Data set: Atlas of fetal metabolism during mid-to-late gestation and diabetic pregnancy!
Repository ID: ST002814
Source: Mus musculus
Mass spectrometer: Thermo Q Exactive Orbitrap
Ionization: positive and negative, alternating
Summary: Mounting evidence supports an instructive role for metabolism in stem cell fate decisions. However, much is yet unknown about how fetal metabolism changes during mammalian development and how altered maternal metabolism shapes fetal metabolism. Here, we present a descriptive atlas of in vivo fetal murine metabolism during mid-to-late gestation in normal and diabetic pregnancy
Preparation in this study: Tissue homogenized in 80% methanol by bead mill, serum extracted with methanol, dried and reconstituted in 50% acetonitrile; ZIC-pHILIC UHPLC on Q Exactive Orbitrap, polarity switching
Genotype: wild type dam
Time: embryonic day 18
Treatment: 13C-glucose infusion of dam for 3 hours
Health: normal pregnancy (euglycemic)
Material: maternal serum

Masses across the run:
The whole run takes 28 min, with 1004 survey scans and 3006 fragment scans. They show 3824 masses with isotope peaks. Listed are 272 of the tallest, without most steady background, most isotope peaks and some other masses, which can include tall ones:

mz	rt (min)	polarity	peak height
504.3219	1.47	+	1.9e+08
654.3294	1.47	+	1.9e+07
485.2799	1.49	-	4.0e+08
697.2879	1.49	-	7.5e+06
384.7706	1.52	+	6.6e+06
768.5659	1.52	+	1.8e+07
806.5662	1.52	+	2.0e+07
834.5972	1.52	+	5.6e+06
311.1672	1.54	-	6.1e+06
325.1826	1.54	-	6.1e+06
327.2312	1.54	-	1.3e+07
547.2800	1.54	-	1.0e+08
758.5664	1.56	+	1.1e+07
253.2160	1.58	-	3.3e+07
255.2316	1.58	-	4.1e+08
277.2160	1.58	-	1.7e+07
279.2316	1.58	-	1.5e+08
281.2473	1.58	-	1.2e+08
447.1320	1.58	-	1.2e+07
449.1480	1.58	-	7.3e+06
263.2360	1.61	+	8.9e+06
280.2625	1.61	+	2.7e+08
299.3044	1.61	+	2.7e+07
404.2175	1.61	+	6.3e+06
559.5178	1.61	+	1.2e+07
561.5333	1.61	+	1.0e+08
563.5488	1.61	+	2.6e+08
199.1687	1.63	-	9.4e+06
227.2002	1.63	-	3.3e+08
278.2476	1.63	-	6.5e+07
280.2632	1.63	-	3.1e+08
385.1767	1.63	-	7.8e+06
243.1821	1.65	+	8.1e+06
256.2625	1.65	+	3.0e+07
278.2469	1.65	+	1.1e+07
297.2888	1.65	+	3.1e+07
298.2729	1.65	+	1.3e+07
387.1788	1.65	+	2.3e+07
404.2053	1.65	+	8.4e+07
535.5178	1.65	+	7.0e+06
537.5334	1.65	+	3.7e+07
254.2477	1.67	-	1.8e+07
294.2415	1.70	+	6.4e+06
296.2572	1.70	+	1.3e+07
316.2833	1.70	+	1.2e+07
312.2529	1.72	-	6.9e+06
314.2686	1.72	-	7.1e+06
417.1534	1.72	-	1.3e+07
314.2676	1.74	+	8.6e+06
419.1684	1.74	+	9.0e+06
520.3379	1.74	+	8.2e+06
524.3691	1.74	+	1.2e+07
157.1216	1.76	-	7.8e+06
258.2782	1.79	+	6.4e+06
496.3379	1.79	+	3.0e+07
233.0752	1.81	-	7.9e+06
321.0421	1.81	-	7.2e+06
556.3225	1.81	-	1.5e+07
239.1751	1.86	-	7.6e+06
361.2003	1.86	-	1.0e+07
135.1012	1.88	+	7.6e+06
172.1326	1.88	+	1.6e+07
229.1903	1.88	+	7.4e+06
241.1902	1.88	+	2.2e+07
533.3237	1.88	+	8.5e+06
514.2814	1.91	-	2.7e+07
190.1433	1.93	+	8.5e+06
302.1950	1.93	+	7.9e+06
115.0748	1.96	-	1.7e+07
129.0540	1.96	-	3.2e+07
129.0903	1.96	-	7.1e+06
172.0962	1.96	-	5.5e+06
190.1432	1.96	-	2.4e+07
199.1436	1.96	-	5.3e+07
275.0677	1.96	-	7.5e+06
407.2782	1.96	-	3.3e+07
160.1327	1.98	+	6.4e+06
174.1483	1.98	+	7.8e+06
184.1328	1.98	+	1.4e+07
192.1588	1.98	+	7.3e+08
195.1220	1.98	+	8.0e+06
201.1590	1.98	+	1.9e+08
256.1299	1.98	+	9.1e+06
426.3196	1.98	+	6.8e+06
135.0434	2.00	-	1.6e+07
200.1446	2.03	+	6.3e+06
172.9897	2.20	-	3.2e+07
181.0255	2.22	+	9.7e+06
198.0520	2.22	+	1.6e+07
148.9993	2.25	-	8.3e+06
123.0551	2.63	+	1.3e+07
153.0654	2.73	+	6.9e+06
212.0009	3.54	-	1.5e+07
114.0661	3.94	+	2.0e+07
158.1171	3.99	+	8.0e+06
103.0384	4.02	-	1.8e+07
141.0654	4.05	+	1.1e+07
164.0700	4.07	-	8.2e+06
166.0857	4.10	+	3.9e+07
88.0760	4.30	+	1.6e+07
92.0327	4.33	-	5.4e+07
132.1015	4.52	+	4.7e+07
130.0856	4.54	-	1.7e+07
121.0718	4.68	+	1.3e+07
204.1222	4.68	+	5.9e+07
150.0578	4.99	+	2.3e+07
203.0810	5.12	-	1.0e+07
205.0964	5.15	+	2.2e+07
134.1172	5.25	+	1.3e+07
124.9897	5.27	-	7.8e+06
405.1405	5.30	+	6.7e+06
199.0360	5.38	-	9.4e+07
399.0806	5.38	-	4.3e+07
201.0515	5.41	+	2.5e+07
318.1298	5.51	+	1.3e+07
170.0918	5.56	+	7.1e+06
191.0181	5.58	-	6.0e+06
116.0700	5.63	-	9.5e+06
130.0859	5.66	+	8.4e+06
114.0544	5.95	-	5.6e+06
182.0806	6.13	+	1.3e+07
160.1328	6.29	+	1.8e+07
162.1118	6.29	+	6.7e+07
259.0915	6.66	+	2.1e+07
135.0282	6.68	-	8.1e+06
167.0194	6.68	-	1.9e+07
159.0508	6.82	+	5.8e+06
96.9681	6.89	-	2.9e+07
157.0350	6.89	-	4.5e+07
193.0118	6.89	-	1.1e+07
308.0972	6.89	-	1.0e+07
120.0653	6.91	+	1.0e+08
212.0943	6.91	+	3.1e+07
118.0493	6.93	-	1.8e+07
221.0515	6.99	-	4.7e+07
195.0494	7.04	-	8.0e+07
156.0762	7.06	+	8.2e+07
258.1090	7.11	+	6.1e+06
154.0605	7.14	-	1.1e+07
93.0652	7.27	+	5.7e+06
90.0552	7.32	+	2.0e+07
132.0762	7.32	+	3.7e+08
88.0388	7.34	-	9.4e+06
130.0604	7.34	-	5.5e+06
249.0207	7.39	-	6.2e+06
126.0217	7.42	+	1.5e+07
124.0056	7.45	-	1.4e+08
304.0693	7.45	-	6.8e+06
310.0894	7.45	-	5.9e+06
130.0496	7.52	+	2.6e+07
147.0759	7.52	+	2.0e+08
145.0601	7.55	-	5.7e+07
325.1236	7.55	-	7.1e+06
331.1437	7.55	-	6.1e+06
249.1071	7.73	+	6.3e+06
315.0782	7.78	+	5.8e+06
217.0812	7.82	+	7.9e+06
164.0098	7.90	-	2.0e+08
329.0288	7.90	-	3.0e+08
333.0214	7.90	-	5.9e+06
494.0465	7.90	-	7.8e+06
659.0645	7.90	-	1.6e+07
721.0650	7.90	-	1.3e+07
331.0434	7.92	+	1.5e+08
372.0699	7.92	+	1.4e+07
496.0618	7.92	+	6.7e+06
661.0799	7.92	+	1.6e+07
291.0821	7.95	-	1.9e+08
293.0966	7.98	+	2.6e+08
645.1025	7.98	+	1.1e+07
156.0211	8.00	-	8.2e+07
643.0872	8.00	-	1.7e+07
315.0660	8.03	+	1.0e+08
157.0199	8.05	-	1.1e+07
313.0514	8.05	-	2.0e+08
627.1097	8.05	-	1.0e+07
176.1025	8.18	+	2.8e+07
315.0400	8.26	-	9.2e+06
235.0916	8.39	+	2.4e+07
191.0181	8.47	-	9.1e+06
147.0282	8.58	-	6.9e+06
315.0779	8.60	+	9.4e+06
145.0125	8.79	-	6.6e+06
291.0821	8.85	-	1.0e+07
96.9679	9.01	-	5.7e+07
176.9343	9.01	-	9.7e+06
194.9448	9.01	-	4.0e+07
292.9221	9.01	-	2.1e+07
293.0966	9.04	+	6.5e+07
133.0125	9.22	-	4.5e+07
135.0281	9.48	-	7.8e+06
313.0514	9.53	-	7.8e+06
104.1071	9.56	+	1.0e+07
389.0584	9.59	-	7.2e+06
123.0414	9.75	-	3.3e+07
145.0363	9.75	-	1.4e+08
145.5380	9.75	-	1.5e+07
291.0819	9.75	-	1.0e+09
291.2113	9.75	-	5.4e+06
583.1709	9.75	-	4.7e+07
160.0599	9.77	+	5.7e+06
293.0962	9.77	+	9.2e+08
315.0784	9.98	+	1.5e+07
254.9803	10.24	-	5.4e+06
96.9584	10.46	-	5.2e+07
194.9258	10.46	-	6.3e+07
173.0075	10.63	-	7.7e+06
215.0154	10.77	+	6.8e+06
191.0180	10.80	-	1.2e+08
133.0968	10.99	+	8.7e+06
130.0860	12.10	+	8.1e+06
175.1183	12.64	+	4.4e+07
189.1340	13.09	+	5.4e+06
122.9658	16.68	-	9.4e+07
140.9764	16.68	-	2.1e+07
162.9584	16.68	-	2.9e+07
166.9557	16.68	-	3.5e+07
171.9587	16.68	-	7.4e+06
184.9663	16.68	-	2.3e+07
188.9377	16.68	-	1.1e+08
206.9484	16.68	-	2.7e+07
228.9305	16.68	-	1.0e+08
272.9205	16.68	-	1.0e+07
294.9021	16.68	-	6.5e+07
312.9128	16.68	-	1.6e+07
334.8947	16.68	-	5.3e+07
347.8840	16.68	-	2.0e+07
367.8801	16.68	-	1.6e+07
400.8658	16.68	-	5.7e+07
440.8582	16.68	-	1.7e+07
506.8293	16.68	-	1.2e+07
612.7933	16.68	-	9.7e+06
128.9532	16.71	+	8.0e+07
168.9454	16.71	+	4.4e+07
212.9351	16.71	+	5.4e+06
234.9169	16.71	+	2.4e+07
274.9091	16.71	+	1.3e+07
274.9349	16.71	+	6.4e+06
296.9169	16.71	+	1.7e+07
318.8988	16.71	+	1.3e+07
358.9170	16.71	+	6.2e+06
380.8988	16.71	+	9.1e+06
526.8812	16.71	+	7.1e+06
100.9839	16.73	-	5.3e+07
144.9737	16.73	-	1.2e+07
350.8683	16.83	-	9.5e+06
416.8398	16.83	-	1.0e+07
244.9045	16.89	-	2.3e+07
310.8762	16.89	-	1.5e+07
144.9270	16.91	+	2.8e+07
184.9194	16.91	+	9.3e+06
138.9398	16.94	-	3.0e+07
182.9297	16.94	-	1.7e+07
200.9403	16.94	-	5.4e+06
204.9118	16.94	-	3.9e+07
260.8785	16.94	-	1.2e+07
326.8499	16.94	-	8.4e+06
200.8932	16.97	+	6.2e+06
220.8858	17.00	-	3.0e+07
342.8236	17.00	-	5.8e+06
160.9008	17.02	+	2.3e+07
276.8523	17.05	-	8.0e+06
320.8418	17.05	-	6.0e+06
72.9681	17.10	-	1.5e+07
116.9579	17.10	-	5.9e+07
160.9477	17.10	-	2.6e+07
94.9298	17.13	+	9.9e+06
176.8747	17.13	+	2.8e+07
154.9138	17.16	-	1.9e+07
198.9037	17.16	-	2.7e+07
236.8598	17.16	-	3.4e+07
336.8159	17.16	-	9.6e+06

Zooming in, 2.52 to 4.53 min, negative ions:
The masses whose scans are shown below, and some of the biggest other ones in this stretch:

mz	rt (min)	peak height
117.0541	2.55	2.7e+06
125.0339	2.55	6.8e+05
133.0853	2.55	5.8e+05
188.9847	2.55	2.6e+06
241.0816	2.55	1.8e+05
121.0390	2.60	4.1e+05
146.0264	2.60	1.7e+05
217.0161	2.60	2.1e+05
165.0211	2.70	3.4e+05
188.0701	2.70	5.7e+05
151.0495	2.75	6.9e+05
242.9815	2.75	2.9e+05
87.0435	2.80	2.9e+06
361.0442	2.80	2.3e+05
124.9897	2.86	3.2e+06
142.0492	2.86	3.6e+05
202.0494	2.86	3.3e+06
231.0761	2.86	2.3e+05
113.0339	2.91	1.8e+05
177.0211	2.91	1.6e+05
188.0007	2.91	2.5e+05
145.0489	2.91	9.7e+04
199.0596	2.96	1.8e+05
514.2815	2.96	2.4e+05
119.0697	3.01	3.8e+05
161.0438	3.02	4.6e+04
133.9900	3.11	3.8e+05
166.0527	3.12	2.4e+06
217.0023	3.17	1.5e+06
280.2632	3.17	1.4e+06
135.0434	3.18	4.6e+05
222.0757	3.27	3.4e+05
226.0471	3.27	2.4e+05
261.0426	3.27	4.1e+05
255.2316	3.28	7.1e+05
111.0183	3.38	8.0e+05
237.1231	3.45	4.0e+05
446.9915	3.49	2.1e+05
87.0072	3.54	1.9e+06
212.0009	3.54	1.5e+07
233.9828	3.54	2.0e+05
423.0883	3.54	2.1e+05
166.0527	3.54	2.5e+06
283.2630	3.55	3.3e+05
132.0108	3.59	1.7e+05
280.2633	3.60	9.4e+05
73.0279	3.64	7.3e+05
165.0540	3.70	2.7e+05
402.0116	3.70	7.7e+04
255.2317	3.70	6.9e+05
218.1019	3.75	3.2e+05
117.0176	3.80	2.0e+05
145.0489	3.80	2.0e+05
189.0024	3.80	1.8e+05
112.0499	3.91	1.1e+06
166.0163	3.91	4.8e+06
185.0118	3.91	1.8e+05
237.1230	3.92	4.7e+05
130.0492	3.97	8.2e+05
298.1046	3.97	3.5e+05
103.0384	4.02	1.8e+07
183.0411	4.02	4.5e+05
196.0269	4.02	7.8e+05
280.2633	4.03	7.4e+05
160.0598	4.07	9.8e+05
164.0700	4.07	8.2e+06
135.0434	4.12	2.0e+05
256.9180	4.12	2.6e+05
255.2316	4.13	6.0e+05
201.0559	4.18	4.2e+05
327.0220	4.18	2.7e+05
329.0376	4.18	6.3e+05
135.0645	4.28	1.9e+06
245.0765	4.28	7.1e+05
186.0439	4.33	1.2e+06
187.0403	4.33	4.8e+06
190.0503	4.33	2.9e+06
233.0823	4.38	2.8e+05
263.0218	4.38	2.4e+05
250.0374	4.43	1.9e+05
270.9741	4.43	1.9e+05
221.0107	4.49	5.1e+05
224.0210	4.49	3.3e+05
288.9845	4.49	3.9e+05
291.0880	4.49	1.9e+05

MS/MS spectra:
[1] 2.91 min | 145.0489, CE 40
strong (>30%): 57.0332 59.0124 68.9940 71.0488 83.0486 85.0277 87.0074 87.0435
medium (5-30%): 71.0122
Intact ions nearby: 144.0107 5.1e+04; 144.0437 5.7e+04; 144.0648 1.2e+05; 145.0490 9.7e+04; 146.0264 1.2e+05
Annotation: Ion formula C6H9O4-; adduct and structure open. A better scan would help confirm this.

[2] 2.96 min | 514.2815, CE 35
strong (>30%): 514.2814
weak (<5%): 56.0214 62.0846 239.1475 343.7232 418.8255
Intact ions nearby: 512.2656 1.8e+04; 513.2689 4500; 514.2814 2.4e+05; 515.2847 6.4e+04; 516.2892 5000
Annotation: Best ion formula, uncertain: C26H44NO7S-.

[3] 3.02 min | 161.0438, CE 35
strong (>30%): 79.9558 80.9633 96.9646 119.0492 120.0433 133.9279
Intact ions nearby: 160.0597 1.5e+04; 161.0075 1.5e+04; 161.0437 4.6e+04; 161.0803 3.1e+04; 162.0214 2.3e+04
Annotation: Best ion formula, uncertain: C6H9O5-. This ion alone may not settle the call. Some main peaks are unassigned, so the spectrum may be mixed. The spectrum may be mixed.

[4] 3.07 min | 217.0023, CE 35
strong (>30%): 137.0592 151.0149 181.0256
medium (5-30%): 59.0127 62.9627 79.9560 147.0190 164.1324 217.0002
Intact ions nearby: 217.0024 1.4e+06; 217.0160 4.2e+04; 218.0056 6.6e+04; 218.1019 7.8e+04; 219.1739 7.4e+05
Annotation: Best ion formula, uncertain: C7H6ClN2O4-. A better scan would help confirm this. (p = 0.79).
Peak assignments:
  m/z 181.0256 C7H5N2O4- (HCl lost)
  m/z 217.0002 C7H6ClN2O4- precursor

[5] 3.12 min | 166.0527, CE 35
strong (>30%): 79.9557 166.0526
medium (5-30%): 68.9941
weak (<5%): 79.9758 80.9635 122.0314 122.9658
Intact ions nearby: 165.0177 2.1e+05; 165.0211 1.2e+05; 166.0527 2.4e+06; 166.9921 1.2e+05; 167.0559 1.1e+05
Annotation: Reads as inorganic or metal-containing ion. A better scan would help confirm this. (p = 0.78)

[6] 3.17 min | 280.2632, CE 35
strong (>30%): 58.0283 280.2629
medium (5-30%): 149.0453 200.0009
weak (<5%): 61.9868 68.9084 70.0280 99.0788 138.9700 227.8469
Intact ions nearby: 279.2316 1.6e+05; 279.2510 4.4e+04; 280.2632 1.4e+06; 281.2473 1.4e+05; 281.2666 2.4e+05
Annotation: Ion formula C18H34NO-; adduct and structure open.

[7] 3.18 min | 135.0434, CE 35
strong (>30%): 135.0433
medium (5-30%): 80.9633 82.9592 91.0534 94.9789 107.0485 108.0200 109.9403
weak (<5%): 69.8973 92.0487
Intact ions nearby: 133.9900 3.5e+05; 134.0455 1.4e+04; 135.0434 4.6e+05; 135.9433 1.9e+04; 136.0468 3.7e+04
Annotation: Mass differences fit CO to 107.0485, CO2 to 91.0534.

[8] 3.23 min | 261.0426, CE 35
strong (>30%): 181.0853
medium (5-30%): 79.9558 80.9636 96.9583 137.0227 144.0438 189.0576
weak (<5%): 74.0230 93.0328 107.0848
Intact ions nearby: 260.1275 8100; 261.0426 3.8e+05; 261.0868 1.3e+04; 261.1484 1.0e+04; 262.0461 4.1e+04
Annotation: Best ion formula, uncertain: C10H13O6S-.

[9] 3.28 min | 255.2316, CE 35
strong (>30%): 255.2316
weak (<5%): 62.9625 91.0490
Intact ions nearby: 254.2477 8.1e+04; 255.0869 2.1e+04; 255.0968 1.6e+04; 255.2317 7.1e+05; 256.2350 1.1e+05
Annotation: Best ion formula, uncertain: C16H31O2-. A better scan would help confirm this.

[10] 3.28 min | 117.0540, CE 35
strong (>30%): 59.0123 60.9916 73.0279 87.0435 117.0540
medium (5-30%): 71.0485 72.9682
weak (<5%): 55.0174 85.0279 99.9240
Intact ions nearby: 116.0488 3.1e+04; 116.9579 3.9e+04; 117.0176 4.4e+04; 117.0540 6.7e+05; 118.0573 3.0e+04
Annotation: Mass differences fit CH2O to 87.0435, CH2O2 to 71.0485, C4H8 to 60.9916.

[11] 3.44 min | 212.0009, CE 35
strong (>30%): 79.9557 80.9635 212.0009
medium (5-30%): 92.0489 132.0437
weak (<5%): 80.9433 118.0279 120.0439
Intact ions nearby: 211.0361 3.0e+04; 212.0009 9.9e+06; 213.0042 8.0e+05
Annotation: Ion formula C8H6NO4S-; adduct and structure open. A better scan would help confirm this. Some main peaks are unassigned, so the spectrum may be mixed.

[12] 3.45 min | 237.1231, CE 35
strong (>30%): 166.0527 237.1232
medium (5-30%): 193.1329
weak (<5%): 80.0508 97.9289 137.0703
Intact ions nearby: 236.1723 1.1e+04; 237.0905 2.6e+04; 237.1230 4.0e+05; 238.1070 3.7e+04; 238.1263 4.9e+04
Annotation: Best ion formula, uncertain: C12H17N2O3-. A better scan would help confirm this.

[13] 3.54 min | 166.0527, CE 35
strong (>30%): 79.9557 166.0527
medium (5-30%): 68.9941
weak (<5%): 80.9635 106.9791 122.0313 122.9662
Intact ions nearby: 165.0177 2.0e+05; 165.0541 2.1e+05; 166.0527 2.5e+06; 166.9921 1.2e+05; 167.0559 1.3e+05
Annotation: Reads as inorganic or metal-containing ion. A better scan would help confirm this. (p = 0.78)

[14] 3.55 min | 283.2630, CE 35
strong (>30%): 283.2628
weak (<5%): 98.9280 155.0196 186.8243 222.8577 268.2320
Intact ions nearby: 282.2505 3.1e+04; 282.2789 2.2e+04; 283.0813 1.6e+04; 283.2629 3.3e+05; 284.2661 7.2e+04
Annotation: Best ion formula, uncertain: C18H35O2-.

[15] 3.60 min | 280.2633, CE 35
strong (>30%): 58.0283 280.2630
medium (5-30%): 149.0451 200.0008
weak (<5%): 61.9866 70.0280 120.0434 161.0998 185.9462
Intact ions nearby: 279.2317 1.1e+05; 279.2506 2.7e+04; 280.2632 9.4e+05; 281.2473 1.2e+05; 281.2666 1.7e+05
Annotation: Ion formula C18H34NO-; adduct and structure open.

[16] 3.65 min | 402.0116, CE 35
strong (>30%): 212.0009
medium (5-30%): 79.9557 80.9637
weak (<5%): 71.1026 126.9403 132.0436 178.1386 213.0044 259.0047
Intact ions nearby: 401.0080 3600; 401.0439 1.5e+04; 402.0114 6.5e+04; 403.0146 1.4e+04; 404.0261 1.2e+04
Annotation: Ranked ion formulas (unconfirmed): C14H17BrN3O4S- 0.13.

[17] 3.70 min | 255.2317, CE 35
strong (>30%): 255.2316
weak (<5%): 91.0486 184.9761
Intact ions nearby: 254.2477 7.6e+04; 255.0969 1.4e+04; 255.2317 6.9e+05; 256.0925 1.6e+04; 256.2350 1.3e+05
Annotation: Ion formula C16H31O2-; adduct and structure open. A better scan would help confirm this.

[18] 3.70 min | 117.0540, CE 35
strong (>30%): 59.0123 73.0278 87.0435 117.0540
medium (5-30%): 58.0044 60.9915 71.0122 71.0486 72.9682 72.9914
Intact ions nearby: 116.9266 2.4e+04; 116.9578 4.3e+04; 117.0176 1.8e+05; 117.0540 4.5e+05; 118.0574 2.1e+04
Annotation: Mass differences fit CH2O to 87.0435, CH2O2 to 71.0486, C2H6O to 71.0122, C4H8 to 60.9915.

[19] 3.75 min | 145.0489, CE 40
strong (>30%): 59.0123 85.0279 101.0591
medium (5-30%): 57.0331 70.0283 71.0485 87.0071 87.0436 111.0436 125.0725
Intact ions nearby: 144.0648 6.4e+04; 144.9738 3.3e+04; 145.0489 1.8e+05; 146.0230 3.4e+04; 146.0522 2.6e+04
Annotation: Best ion formula, uncertain: C6H9O4-. The call may need more than this one scan. Some main peaks are unassigned, so the spectrum may be mixed.

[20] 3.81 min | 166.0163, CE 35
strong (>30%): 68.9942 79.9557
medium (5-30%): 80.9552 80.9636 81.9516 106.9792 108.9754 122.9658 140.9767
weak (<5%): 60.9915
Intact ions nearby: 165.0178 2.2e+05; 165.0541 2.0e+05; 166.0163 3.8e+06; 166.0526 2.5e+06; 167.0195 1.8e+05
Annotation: Reads as inorganic or metal-containing ion. (p = 0.80)

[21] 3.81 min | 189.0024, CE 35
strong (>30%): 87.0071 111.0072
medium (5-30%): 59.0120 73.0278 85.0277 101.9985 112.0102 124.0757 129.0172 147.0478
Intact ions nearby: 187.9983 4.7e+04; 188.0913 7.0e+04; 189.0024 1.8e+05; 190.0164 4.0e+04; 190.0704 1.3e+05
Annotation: Likely formula C6H6O7 ([M-H]-, ion C6H5O7-). Some main peaks are unassigned, so the spectrum may be mixed.

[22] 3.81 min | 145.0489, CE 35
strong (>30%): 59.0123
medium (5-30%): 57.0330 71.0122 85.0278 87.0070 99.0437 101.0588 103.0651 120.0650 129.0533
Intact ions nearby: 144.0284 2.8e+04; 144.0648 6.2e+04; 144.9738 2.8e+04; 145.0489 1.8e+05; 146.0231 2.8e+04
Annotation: Best ion formula, uncertain: C6H9O4-. The call may need more than this one scan. Some main peaks are unassigned, so the spectrum may be mixed.

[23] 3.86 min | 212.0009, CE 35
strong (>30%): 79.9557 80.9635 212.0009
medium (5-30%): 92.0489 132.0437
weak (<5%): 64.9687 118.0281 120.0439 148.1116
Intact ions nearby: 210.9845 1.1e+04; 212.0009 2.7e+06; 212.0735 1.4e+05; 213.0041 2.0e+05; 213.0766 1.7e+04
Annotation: Ion formula C8H6NO4S-; adduct and structure open. A better scan would help confirm this. Some main peaks are unassigned, so the spectrum may be mixed.

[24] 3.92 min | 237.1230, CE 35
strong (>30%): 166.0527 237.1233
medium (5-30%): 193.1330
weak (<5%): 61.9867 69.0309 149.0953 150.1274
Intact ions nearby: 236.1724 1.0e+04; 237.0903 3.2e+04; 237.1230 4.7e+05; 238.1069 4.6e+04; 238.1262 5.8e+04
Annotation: Best ion formula, uncertain: C12H17N2O3-. A better scan would help confirm this.

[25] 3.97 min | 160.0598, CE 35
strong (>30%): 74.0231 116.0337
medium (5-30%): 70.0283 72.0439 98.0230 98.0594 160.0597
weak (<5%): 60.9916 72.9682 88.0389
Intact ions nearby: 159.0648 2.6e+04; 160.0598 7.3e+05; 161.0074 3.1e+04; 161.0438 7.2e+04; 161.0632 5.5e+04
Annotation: Ion formula C6H10NO4-; adduct and structure open. Some main peaks are unassigned, so the spectrum may be mixed.

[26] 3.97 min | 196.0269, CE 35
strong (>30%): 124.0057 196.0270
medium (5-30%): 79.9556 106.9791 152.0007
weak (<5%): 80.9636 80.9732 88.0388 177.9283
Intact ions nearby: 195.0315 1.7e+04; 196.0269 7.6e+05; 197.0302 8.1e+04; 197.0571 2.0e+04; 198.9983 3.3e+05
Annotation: Likely formula C5H11NO5S ([M-H]-, ion C5H10NO5S-).

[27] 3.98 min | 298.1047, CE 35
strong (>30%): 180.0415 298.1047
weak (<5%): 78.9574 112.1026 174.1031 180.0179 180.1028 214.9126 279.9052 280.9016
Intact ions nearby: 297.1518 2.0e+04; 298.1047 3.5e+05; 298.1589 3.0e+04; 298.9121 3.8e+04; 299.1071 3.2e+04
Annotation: Ranked ion formulas (unconfirmed): C12H16N3O6- 0.16.

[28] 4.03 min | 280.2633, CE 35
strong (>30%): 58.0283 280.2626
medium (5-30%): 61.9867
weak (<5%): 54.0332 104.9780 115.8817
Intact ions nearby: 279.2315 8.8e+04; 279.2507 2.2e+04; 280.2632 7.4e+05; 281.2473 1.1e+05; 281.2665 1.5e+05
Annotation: Likely formula C18H35NO ([M-H]-, ion C18H34NO-).

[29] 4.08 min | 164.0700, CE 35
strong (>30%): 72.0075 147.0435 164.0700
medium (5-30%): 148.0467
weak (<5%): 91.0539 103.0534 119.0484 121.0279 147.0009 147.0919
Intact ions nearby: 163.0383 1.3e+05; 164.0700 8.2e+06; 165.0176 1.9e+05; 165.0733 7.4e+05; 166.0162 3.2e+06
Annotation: Ion formula C9H10NO2-; adduct and structure open. A better scan would help confirm this.

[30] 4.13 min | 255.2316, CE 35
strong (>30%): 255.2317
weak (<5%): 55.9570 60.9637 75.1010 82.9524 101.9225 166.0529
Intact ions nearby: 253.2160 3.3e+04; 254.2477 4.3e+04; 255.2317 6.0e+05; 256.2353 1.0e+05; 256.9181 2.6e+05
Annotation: Best ion formula, uncertain: C16H31O2-.

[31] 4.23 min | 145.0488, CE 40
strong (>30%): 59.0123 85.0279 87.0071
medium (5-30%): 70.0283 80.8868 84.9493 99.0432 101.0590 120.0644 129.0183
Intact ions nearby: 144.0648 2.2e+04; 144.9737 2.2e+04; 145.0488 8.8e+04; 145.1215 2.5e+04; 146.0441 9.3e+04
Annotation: Mass differences fit CO2 to 101.0590, CH2O2 to 99.0432, C2H4O2 to 85.0279.

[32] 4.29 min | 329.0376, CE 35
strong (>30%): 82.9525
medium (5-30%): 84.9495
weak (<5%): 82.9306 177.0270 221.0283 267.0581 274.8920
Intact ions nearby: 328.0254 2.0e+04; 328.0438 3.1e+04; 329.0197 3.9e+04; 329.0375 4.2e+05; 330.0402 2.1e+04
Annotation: Reads as inorganic or metal-containing ion. (p = 0.65)

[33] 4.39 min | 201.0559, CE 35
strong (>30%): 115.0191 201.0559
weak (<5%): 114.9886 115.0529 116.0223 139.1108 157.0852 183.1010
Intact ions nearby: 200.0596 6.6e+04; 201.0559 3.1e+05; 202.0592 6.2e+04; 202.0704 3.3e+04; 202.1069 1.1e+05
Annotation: Best ion formula, uncertain: C12H9O3-. (p = 0.89)

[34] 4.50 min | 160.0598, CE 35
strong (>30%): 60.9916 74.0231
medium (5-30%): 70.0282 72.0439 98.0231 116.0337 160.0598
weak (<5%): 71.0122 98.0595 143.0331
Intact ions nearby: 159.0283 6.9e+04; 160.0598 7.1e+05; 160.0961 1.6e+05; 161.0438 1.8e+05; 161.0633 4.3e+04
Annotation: Ion formula C6H10NO4-; adduct and structure open. Some main peaks are unassigned, so the spectrum may be mixed.

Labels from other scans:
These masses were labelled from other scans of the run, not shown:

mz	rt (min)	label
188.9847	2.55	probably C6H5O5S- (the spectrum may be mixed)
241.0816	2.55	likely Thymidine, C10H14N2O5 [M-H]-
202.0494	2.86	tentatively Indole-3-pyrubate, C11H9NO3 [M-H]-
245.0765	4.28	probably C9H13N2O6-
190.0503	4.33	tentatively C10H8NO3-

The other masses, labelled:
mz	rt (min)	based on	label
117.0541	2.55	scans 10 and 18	not assigned
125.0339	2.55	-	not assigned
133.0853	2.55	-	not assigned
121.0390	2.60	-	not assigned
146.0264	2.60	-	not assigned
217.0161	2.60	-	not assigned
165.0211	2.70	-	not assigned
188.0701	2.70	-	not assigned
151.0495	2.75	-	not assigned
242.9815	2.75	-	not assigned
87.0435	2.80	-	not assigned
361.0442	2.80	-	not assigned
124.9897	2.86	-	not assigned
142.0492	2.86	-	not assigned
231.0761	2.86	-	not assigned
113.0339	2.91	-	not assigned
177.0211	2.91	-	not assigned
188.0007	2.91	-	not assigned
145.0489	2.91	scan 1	probably C6H9O4-
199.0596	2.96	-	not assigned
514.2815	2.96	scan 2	tentatively C26H44NO7S-
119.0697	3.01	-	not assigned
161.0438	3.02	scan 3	tentatively C6H9O5- (the spectrum may be mixed)
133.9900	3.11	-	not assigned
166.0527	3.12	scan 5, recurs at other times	probably an inorganic or metal-containing ion (perhaps background, or a peak's tail)
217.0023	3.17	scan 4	tentatively C7H6ClN2O4-
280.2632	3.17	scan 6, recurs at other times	probably C18H34NO- (perhaps background, or a peak's tail)
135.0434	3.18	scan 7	not assigned
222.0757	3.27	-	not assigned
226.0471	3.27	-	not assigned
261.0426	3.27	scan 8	tentatively C10H13O6S-
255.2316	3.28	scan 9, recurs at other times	tentatively C16H31O2- (perhaps background, or a peak's tail)
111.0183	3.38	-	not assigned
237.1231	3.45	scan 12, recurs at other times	tentatively C12H17N2O3- (perhaps background, or a peak's tail)
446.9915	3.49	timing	probably [2M+Na-2H]- of the molecule that gives 212.0009 (C8H7NO4S)
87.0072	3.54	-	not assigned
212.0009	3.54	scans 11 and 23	probably C8H6NO4S- (the spectrum may be mixed), which with 233.9828 and 446.9915 fits [M-H]- of C8H7NO4S
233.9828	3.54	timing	probably [M+Na-2H]- of the molecule that gives 212.0009 (C8H7NO4S)
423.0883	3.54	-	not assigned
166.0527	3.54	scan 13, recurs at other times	probably an inorganic or metal-containing ion (perhaps background, or a peak's tail)
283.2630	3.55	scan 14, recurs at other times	tentatively C18H35O2- (perhaps background, or a peak's tail)
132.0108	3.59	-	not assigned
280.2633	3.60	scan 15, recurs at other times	probably C18H34NO- (perhaps background, or a peak's tail)
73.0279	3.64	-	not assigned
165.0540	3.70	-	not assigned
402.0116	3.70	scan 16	not assigned
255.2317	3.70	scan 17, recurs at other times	probably C16H31O2- (perhaps background, or a peak's tail)
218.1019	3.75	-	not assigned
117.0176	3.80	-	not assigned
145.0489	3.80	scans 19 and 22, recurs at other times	tentatively C6H9O4- (the spectrum may be mixed) (perhaps background, or a peak's tail)
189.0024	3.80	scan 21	probably C6H6O7 [M-H]- (the spectrum may be mixed)
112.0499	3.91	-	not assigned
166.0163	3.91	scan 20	probably an inorganic or metal-containing ion
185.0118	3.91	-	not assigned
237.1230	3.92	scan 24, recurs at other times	tentatively C12H17N2O3- (perhaps background, or a peak's tail)
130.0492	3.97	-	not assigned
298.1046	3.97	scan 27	not assigned
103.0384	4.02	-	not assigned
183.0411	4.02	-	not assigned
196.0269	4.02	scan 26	probably C5H11NO5S [M-H]-
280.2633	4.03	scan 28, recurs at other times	probably C18H35NO [M-H]- (perhaps background, or a peak's tail)
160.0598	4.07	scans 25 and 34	probably C6H10NO4- (the spectrum may be mixed)
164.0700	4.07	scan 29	probably C9H10NO2-
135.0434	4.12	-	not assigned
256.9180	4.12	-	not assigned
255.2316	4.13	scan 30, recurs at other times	tentatively C16H31O2- (perhaps background, or a peak's tail)
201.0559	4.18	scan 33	tentatively C12H9O3-
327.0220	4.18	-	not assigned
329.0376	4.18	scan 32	probably an inorganic or metal-containing ion
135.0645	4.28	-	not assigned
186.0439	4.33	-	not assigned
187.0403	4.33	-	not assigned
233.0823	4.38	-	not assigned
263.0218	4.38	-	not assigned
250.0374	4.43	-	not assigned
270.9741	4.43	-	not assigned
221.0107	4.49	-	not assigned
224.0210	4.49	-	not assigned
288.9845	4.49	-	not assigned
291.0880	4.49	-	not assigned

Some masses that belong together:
- At 3.54 min, 3 masses probably come from one molecule, C8H7NO4S: 212.0009 [M-H]-, 233.9828 [M+Na-2H]- and 446.9915 [2M+Na-2H]-.